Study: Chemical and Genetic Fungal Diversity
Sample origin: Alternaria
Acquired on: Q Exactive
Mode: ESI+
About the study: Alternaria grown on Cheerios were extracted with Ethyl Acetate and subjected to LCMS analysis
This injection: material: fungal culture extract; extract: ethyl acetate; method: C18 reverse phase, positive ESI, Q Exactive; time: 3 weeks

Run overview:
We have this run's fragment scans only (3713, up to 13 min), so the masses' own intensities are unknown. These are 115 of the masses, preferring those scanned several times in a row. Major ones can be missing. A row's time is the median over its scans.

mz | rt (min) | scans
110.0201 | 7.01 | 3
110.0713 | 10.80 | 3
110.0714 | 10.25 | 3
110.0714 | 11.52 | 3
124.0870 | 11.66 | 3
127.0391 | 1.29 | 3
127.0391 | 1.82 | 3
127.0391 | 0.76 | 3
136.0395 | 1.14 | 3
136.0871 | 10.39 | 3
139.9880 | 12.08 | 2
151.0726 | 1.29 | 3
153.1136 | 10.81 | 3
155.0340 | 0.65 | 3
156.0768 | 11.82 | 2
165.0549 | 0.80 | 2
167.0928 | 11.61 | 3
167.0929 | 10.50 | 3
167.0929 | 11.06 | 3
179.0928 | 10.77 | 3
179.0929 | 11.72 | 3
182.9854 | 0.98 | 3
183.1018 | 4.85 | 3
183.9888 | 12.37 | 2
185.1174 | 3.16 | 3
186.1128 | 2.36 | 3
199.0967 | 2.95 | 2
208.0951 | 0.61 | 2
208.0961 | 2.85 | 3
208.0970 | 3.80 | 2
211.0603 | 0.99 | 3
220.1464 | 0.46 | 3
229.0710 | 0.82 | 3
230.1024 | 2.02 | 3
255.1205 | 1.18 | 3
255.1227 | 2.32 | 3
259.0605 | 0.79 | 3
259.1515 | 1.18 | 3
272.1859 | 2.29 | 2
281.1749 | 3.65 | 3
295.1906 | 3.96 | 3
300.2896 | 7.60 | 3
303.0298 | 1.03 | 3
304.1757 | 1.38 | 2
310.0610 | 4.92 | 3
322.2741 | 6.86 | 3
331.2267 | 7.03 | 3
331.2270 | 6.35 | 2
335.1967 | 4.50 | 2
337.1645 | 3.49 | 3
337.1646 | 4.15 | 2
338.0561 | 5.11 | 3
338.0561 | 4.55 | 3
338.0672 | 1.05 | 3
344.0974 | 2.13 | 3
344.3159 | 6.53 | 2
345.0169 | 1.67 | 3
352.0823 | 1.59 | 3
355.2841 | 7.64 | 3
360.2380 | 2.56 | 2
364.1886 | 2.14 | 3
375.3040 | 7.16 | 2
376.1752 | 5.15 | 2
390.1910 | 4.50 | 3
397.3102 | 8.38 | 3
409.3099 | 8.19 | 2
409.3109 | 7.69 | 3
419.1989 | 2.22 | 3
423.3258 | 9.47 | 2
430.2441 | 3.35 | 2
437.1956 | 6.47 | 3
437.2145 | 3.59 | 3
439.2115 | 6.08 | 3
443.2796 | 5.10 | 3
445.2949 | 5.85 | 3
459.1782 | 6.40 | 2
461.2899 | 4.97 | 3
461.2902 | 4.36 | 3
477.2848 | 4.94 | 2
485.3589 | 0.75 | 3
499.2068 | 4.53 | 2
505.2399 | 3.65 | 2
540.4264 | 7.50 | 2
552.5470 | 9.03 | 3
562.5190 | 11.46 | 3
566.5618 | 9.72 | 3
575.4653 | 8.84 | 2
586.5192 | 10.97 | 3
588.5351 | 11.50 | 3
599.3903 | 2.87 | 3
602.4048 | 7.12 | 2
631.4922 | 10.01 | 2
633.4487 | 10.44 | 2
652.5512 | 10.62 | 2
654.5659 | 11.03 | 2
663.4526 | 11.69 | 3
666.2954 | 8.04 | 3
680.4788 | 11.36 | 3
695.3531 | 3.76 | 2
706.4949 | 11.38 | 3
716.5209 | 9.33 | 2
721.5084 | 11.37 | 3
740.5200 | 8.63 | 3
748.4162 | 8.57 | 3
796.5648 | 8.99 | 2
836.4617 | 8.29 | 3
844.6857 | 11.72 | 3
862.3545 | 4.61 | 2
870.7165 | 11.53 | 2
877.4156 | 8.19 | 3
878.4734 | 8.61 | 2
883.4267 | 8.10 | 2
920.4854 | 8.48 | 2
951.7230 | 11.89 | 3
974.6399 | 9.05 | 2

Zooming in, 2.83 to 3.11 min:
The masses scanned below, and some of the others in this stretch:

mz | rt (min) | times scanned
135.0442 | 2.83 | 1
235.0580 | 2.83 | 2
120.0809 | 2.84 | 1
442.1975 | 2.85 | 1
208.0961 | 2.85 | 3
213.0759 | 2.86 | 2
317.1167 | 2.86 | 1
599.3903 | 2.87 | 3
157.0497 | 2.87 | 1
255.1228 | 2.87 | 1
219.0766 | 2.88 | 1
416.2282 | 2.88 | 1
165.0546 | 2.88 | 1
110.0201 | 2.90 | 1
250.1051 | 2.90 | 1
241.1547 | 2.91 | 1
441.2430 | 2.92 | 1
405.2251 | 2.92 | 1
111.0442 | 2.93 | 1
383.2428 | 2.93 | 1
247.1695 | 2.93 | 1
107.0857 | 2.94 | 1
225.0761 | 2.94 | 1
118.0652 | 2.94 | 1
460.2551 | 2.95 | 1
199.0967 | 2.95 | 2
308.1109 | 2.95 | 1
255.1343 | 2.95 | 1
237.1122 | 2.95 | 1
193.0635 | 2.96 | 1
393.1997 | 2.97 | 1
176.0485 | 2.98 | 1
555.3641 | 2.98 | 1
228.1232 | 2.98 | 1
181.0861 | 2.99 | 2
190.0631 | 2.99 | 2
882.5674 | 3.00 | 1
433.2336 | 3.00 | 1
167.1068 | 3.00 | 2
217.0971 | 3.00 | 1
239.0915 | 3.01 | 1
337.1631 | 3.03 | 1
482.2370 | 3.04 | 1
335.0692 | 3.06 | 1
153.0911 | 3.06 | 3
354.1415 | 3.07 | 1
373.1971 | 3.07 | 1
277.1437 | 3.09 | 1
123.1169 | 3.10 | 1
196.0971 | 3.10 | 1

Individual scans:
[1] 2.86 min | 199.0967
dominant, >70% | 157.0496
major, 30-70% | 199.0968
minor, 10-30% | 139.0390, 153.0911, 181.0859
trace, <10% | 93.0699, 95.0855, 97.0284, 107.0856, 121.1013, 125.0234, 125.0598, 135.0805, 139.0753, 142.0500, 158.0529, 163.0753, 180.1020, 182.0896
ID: Level 3: related to the [M+H]+ ion of Frequentin, CCCC=CC=CC1CC(O)C(O)C(=O)C1C=O, with -C4H6 (-54.0470 Da). That gives C10H14O4 ([M+H]+). The scaffold is a hypothesis.
Annotated peaks:
  199.0968 C10H15O4+ (precursor)
  181.0859 C10H13O3+
  163.0753 C10H11O2+
  157.0496 C7H9O4+
  153.0911 C9H13O2+
  139.0753 C8H11O2+
  139.0390 C7H7O3+
  135.0805 C9H11O+
  125.0598 C7H9O2+
  107.0856 C8H11+
  97.0284 C5H5O2+
  93.0699 C7H9+

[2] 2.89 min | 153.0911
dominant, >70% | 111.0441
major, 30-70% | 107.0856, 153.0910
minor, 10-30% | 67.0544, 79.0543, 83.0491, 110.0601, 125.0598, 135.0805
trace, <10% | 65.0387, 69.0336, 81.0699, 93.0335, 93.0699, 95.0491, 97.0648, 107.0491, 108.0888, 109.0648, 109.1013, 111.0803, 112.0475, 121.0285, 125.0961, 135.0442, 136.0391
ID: Ion formula C9H13O2+; adduct and structure open. Confidence 1.00.
Annotated peaks:
  153.0910 C9H13O2+ (precursor)
  135.0805 C9H11O+
  125.0961 C8H13O+
  125.0598 C7H9O2+
  111.0803 C7H11O+
  111.0441 C6H7O2+
  107.0856 C8H11+
  97.0648 C6H9O+
  93.0699 C7H9+
  93.0335 C6H5O+
  83.0491 C5H7O+
  81.0699 C6H9+
  79.0543 C6H7+
  67.0544 C5H7+

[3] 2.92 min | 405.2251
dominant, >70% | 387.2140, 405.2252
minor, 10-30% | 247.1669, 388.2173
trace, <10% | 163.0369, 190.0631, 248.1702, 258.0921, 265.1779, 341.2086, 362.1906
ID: Likely formula C21H34O6 ([M+Na]+, ion C21H34NaO6+). Confidence 0.95.
Annotated peaks:
  405.2252 C21H34NaO6+ (precursor)
  387.2140 C21H32NaO5+
  247.1669 C14H24NaO2+

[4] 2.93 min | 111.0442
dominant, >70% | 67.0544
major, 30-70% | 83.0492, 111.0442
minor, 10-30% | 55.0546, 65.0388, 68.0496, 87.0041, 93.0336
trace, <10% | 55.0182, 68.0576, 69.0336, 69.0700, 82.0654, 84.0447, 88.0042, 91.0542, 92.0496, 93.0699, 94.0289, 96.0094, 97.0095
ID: Ion formula C6H7O2+; adduct and structure open. Confidence 1.00.
Annotated peaks:
  111.0442 C6H7O2+ (precursor)
  93.0336 C6H5O+
  83.0492 C5H7O+
  67.0544 C5H7+
  65.0388 C5H5+
  55.0546 C4H7+
  55.0182 C3H3O+

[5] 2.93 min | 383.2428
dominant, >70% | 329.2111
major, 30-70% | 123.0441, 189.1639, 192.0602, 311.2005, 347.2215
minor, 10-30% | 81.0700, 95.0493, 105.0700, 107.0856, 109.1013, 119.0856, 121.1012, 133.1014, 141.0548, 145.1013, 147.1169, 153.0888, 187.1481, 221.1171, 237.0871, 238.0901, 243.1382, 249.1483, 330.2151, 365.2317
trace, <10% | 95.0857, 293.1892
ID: Appears at about the same time as scan 3, and the two masses fit one molecule, C21H34O6, as [M+Na]+ there and [M+H]+ here. The ion is then C21H35O6+.
Annotated peaks:
  365.2317 C21H33O5+
  347.2215 C21H31O4+
  329.2111 C21H29O3+
  311.2005 C21H27O2+
  293.1892 C21H25O+
  249.1483 C15H21O3+
  221.1171 C13H17O3+
  189.1639 C14H21+
  187.1481 C14H19+
  147.1169 C11H15+
  145.1013 C11H13+
  141.0548 C7H9O3+
  133.1014 C10H13+
  123.0441 C7H7O2+
  119.0856 C9H11+
  109.1013 C8H13+
  107.0856 C8H11+
  105.0700 C8H9+
  95.0857 C7H11+
  95.0493 C6H7O+
  81.0700 C6H9+

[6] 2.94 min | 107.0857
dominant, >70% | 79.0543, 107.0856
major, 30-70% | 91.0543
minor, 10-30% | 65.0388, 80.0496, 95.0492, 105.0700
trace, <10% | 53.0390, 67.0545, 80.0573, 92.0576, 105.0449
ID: Ion formula C8H11+; adduct and structure open. Confidence 1.00.
Annotated peaks:
  107.0856 C8H11+ (precursor)
  91.0543 C7H7+
  79.0543 C6H7+
  67.0545 C5H7+
  65.0388 C5H5+
  53.0390 C4H5+

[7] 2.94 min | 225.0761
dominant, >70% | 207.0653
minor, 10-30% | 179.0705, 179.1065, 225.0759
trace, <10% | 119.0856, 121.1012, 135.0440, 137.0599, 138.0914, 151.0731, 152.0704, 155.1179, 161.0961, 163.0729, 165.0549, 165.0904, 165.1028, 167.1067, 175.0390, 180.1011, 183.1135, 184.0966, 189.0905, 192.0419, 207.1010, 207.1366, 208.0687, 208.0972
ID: Tentatively Sinapic acid, COc1cc(C=CC(=O)O)cc(OC)c1O or a related isomer (C11H12O5, [M+H]+). Confidence 0.62.
Annotated peaks:
  225.0759 C11H13O5+ (precursor)
  207.0653 C11H11O4+
  179.0705 C10H11O3+
  175.0390 C10H7O3+
  137.0599 C8H9O2+
  119.0856 C9H11+
Structure candidates for C11H12O5 [M+H]+, most likely first:
  Sinapic acid, COc1cc(C=CC(=O)O)cc(OC)c1O (0.12)
  3-(4-hydroxy-2,5-dimethoxyphenyl)prop-2-enoic acid, COc1cc(C=CC(=O)O)c(OC)cc1O (0.08)
  3-(3-hydroxy-4,5-dimethoxyphenyl)prop-2-enoic acid, COc1cc(C=CC(=O)O)cc(O)c1OC (0.06)
  Erinaceolactone F, COc1cc2c(c(O)c1CCO)COC2=O (0.03)
  none of these (0.71)

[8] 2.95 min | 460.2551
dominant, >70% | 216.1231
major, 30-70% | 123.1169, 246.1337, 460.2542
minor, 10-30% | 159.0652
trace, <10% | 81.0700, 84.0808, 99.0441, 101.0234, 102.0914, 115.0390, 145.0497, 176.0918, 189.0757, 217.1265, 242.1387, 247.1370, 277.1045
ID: Ion formula probably C22H38NO9+. Confidence 0.87.
Annotated peaks:
  460.2542 C22H38NO9+ (precursor)
  246.1337 C11H20NO5+
  242.1387 C12H20NO4+
  216.1231 C10H18NO4+
  189.0757 C8H13O5+
  176.0918 C7H14NO4+
  159.0652 C7H11O4+
  145.0497 C6H9O4+
  123.1169 C9H15+
  115.0390 C5H7O3+
  102.0914 C5H12NO+
  99.0441 C5H7O2+
  84.0808 C5H10N+
  81.0700 C6H9+

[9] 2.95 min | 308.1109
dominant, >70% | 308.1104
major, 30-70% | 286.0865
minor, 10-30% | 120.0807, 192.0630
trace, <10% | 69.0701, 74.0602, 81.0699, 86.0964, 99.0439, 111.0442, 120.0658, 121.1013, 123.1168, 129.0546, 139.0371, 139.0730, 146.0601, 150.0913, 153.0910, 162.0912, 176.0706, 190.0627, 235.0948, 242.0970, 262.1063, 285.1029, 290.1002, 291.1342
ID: Ion formula probably C13H19NNaO6+. This scan alone may not settle the call. Confidence 0.83.
Annotated peaks:
  308.1104 C13H19NNaO6+ (precursor)
  290.1002 C13H17NNaO5+
  235.0948 C11H16NaO4+
  192.0630 C8H11NNaO3+
  176.0706 C10H10NO2+
  162.0912 C10H12NO+
  153.0910 C9H13O2+
  150.0913 C9H12NO+
  146.0601 C9H8NO+
  139.0730 C6H12NaO2+
  139.0371 C5H8NaO3+
  129.0546 C6H9O3+
  123.1168 C9H15+
  120.0807 C8H10N+
  120.0658 C4H10NO3+
  111.0442 C6H7O2+
  99.0439 C5H7O2+
  86.0964 C5H12N+
  81.0699 C6H9+
  74.0602 C3H8NO+
  69.0701 C5H9+

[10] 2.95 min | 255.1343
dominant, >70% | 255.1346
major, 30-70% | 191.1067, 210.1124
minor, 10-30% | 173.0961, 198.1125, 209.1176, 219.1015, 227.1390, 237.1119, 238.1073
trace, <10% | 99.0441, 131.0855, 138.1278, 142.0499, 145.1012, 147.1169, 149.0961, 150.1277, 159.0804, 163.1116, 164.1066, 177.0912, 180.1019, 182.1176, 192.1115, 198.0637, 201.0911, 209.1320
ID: Likely formula C12H18N2O4 ([M+H]+, ion C12H19N2O4+). Confidence 0.86.
Annotated peaks:
  255.1346 C12H19N2O4+ (precursor)
  238.1073 C12H16NO4+
  227.1390 C11H19N2O3+
  210.1124 C11H16NO3+
  198.1125 C10H16NO3+
  198.0637 C8H10N2O4+•
  182.1176 C10H16NO2+
  180.1019 C10H14NO2+
  177.0912 C11H13O2+
  164.1066 C10H14NO+
  163.1116 C11H15O+
  159.0804 C11H11O+
  150.1277 C10H16N+
  149.0961 C10H13O+
  147.1169 C11H15+
  145.1012 C11H13+
  142.0499 C6H8NO3+
  138.1278 C9H16N+
  131.0855 C10H11+
  99.0441 C5H7O2+

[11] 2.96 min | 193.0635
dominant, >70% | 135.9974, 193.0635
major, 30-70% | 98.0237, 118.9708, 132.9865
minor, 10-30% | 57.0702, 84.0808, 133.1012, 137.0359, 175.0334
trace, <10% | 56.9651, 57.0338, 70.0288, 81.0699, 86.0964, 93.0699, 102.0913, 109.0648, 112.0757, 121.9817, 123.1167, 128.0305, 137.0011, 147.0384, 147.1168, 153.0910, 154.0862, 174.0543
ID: By mass alone: 112.0757 C6H10NO+, 102.0913 C5H12NO+, 86.0964 C5H12N+, 84.0808 C5H10N+, 81.0699 C6H9+, 70.0288 C3H4NO+, 57.0702 C4H9+, 57.0338 C3H5O+.

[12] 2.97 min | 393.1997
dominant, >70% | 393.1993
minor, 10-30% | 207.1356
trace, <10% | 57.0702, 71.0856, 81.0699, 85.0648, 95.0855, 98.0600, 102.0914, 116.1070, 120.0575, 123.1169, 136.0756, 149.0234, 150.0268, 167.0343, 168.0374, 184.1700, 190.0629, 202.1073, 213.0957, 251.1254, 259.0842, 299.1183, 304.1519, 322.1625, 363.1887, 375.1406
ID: Ion formula probably C18H30N2NaO6+. This scan alone may not settle the call. Confidence 0.81.
Annotated peaks:
  393.1993 C18H30N2NaO6+ (precursor)
  363.1887 C17H28N2NaO5+
  322.1625 C15H25NNaO5+
  304.1519 C15H23NNaO4+
  251.1254 C12H20NaO4+
  207.1356 C11H20NaO2+
  202.1073 C9H16NO4+
  184.1700 C11H22NO+
  167.0343 C8H7O4+
  149.0234 C8H5O3+
  136.0756 C8H10NO+
  123.1169 C9H15+
  120.0575 C8H8O+•
  116.1070 C6H14NO+
  102.0914 C5H12NO+
  98.0600 C5H8NO+
  95.0855 C7H11+
  85.0648 C5H9O+
  81.0699 C6H9+
  71.0856 C5H11+
  57.0702 C4H9+

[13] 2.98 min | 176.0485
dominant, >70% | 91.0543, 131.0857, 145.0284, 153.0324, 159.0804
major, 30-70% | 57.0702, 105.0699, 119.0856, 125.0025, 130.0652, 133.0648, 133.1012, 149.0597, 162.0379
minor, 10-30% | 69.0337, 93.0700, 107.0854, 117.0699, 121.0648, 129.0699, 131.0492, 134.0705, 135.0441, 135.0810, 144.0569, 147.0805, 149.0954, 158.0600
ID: By mass alone: 93.0700 C7H9+, 69.0337 C4H5O+, 57.0702 C4H9+.

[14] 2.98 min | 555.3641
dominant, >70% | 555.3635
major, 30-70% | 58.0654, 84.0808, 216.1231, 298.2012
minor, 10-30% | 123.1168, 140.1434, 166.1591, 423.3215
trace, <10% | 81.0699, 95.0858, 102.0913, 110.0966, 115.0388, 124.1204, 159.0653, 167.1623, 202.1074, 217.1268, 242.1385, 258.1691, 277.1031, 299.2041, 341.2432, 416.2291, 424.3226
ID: Likely formula C29H50N2O8 ([M+H]+, ion C29H51N2O8+). Confidence 0.90.
Annotated peaks:
  555.3635 C29H51N2O8+ (precursor)
  423.3215 C24H43N2O4+
  416.2291 C20H34NO8+
  341.2432 C18H33N2O4+
  298.2012 C16H28NO4+
  242.1385 C12H20NO4+
  216.1231 C10H18NO4+
  202.1074 C9H16NO4+
  166.1591 C11H20N+
  159.0653 C7H11O4+
  140.1434 C9H18N+
  123.1168 C9H15+
  115.0388 C5H7O3+
  110.0966 C7H12N+
  102.0913 C5H12NO+
  84.0808 C5H10N+
  81.0699 C6H9+
  58.0654 C3H8N+

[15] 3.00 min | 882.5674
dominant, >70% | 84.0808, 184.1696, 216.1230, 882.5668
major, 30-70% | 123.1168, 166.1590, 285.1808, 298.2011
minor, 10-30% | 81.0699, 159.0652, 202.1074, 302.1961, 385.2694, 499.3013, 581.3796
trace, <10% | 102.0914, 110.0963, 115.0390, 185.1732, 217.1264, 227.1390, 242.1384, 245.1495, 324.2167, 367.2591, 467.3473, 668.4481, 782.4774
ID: By mass alone: 166.1590 C11H20N+, 159.0652 C7H11O4+, 123.1168 C9H15+, 110.0963 C7H12N+, 102.0914 C5H12NO+, 84.0808 C5H10N+, 81.0699 C6H9+.

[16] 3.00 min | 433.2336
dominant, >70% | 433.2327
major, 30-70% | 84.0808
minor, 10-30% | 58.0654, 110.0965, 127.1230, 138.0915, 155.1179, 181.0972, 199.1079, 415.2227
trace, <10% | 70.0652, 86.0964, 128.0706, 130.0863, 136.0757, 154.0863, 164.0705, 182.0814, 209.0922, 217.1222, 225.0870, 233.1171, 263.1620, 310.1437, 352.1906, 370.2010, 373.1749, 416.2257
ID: Tentative formulas, best first: C23H33N2O6+ 0.94. If right, neutral C23H32N2O6, [M+H]+. Assuming C23H33N2O6+: assigned product ions: 415.2227 C23H31N2O5+, 373.1749 C20H25N2O5+, 370.2010 C22H28NO4+, 352.1906 C22H26NO3+, 233.1171 C14H17O3+, 225.0870 C10H13N2O4+, 217.1222 C14H17O2+, 209.0922 C10H13N2O3+, 199.1079 C9H15N2O3+, 182.0814 C9H12NO3+, 181.0972 C9H13N2O2+, 164.0705 C9H10NO2+, 155.1179 C8H15N2O+, 154.0863 C8H12NO2+, 138.0915 C8H12NO+, 136.0757 C8H10NO+, 130.0863 C6H12NO2+, 128.0706 C6H10NO2+, 127.1230 C7H15N2+, 110.0965 C7H12N+, 86.0964 C5H12N+, 84.0808 C5H10N+, 70.0652 C4H8N+, 58.0654 C3H8N+. Precursor loses H2O to 415.2227.

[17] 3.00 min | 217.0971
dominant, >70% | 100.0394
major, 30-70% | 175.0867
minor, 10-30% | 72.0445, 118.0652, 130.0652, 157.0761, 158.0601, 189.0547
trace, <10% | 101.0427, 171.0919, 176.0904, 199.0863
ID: Likely N-Acetyl-beta-oxotryptamine, CC(=O)NCC(=O)c1c[nH]c2ccccc12 (C12H12N2O2, [M+H]+). Confidence 0.70.
Annotated peaks:
  199.0863 C12H11N2O+
  175.0867 C10H11N2O+
  171.0919 C11H11N2+
  158.0601 C10H8NO+ from *CC(=O)c1c[nH]c2ccccc12
  157.0761 C10H9N2+
  130.0652 C9H8N+ indolylmethyl (quinolinium)
  118.0652 C8H8N+ from *c1c[nH]c2ccccc12
  100.0394 C4H6NO2+ from *C(=O)CNC(C)=O
  72.0445 C3H6NO+
Structure candidates for C12H12N2O2 [M+H]+, most likely first:
  N-Acetyl-beta-oxotryptamine, CC(=O)NCC(=O)c1c[nH]c2ccccc12 (0.70)
  N-[(1S)-1-(1H-indol-3-yl)-2-oxoethyl]acetamide, CC(=O)NC(C=O)c1c[nH]c2ccccc12 (0.04)
  none of these (0.26)

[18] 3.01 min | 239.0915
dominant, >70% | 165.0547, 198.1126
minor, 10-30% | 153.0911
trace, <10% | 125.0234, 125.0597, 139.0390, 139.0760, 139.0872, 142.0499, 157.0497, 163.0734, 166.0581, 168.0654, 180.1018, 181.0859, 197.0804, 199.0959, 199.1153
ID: Ion formula probably C12H15O5+.

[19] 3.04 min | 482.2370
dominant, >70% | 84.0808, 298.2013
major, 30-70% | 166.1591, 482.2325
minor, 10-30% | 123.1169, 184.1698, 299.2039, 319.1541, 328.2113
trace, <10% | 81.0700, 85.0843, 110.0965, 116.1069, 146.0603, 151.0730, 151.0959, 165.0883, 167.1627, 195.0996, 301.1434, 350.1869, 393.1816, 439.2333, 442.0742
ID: By mass alone: 166.1591 C11H20N+, 123.1169 C9H15+, 116.1069 C6H14NO+, 110.0965 C7H12N+, 84.0808 C5H10N+.

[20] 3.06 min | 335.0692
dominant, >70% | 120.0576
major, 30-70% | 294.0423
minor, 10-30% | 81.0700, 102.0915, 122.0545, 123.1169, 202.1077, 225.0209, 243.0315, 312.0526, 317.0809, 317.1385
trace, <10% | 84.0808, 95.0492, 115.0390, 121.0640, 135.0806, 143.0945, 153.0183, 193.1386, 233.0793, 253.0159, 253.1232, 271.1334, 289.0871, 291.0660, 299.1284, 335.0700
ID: Tentative formulas, best first: C15H15N2O5S+ 0.12. By mass alone: 135.0806 C9H11O+, 123.1169 C9H15+, 115.0390 C5H7O3+, 102.0915 C5H12NO+, 95.0492 C6H7O+, 84.0808 C5H10N+, 81.0700 C6H9+.

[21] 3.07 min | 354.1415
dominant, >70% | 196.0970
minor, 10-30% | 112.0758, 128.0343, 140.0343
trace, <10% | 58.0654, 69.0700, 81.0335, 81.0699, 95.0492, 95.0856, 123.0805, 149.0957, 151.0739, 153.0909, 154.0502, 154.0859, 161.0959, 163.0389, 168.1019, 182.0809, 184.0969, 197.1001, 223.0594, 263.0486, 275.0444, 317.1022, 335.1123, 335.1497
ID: By mass alone: 140.0343 C6H6NO3+, 128.0343 C5H6NO3+, 112.0758 C6H10NO+, 81.0335 C5H5O+, 69.0700 C5H9+, 58.0654 C3H8N+.

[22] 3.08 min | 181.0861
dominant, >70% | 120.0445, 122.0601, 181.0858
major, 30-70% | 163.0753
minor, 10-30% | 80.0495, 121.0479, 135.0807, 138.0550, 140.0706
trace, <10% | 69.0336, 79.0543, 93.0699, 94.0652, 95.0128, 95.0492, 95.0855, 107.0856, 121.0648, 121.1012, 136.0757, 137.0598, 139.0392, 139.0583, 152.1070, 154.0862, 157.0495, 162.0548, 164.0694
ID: This mass peaks at the same time as that of scan 1, and together they fit one molecule, C10H14O4, as [M+H]+ there and [M+H-H2O]+ here. So this ion is probably C10H13O3+.

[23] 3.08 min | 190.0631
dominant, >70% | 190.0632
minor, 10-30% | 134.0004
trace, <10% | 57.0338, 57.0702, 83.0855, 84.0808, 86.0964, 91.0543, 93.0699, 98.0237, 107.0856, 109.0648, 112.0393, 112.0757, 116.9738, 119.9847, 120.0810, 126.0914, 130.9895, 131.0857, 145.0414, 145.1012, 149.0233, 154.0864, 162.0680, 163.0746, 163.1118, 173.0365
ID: Likely formula C8H12ClNO2 ([M+H]+, ion C8H13ClNO2+). Confidence 0.84.
Annotated peaks:
  190.0632 C8H13ClNO2+ (precursor)
  173.0365 C8H10ClO2+
  162.0680 C7H13ClNO+
  154.0864 C8H12NO2+
  145.0414 C7H10ClO+
  134.0004 C4H5ClNO2+
  130.9895 C5H4ClO2+
  126.0914 C7H12NO+
  120.0810 C8H10N+
  119.9847 C3H3ClNO2+
  116.9738 C4H2ClO2+
  112.0757 C6H10NO+
  112.0393 C5H6NO2+
  109.0648 C7H9O+
  107.0856 C8H11+
  98.0237 C4H4NO2+
  93.0699 C7H9+
  91.0543 C7H7+
  86.0964 C5H12N+
  84.0808 C5H10N+
  83.0855 C6H11+
  57.0702 C4H9+
  57.0338 C3H5O+

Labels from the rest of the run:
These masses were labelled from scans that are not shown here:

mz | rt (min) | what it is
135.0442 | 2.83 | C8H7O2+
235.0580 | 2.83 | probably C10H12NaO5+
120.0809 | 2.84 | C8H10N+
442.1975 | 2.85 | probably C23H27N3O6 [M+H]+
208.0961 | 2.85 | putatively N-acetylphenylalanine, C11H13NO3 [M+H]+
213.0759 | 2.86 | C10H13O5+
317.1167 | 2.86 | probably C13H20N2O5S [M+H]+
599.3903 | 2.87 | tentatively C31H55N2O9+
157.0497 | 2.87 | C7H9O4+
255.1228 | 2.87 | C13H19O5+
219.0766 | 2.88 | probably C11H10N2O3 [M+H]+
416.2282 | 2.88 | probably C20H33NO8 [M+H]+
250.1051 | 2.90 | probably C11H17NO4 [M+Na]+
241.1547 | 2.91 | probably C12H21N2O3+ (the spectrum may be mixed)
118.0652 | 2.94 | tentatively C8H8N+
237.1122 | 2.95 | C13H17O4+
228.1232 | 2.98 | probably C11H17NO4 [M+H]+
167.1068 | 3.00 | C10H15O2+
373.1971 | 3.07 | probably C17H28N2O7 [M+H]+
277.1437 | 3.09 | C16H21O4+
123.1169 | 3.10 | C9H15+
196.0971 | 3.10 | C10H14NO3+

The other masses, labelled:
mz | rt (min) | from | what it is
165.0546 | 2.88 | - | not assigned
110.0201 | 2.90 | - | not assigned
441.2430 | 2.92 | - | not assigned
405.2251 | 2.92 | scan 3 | probably C21H34O6 [M+Na]+
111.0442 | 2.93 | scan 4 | C6H7O2+
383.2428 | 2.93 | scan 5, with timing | probably [M+H]+ of the molecule that gives 405.2251 (C21H34O6)
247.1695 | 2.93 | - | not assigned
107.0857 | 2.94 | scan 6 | C8H11+
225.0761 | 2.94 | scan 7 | tentatively Sinapic acid or an isomer, C11H12O5 [M+H]+
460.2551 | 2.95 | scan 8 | tentatively C22H38NO9+
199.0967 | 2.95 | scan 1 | probably C10H14O4 [M+H]+
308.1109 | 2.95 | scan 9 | tentatively C13H19NNaO6+
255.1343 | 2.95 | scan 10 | probably C12H18N2O4 [M+H]+
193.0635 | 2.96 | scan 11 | not assigned
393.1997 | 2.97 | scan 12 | tentatively C18H30N2NaO6+
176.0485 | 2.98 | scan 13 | not assigned
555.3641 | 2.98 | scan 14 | probably C29H50N2O8 [M+H]+
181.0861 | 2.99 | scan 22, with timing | probably [M+H-H2O]+ of the molecule that gives 199.0967 (C10H14O4)
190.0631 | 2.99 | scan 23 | probably C8H12ClNO2 [M+H]+
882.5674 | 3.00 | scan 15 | not assigned
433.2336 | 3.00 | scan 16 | not assigned
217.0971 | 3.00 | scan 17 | likely N-Acetyl-beta-oxotryptamine, C12H12N2O2 [M+H]+
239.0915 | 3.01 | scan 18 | tentatively C12H15O5+
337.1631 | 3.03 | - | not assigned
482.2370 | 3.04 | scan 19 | not assigned
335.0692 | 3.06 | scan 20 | not assigned
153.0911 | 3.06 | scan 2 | C9H13O2+
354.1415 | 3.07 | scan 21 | not assigned

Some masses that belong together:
- At 2.92 min, 2 masses probably come from one molecule, C21H34O6: 405.2251 [M+Na]+ and 383.2428 [M+H]+.
- At 2.95 min, 2 masses probably come from one molecule, C10H14O4: 199.0967 [M+H]+ and 181.0861 [M+H-H2O]+.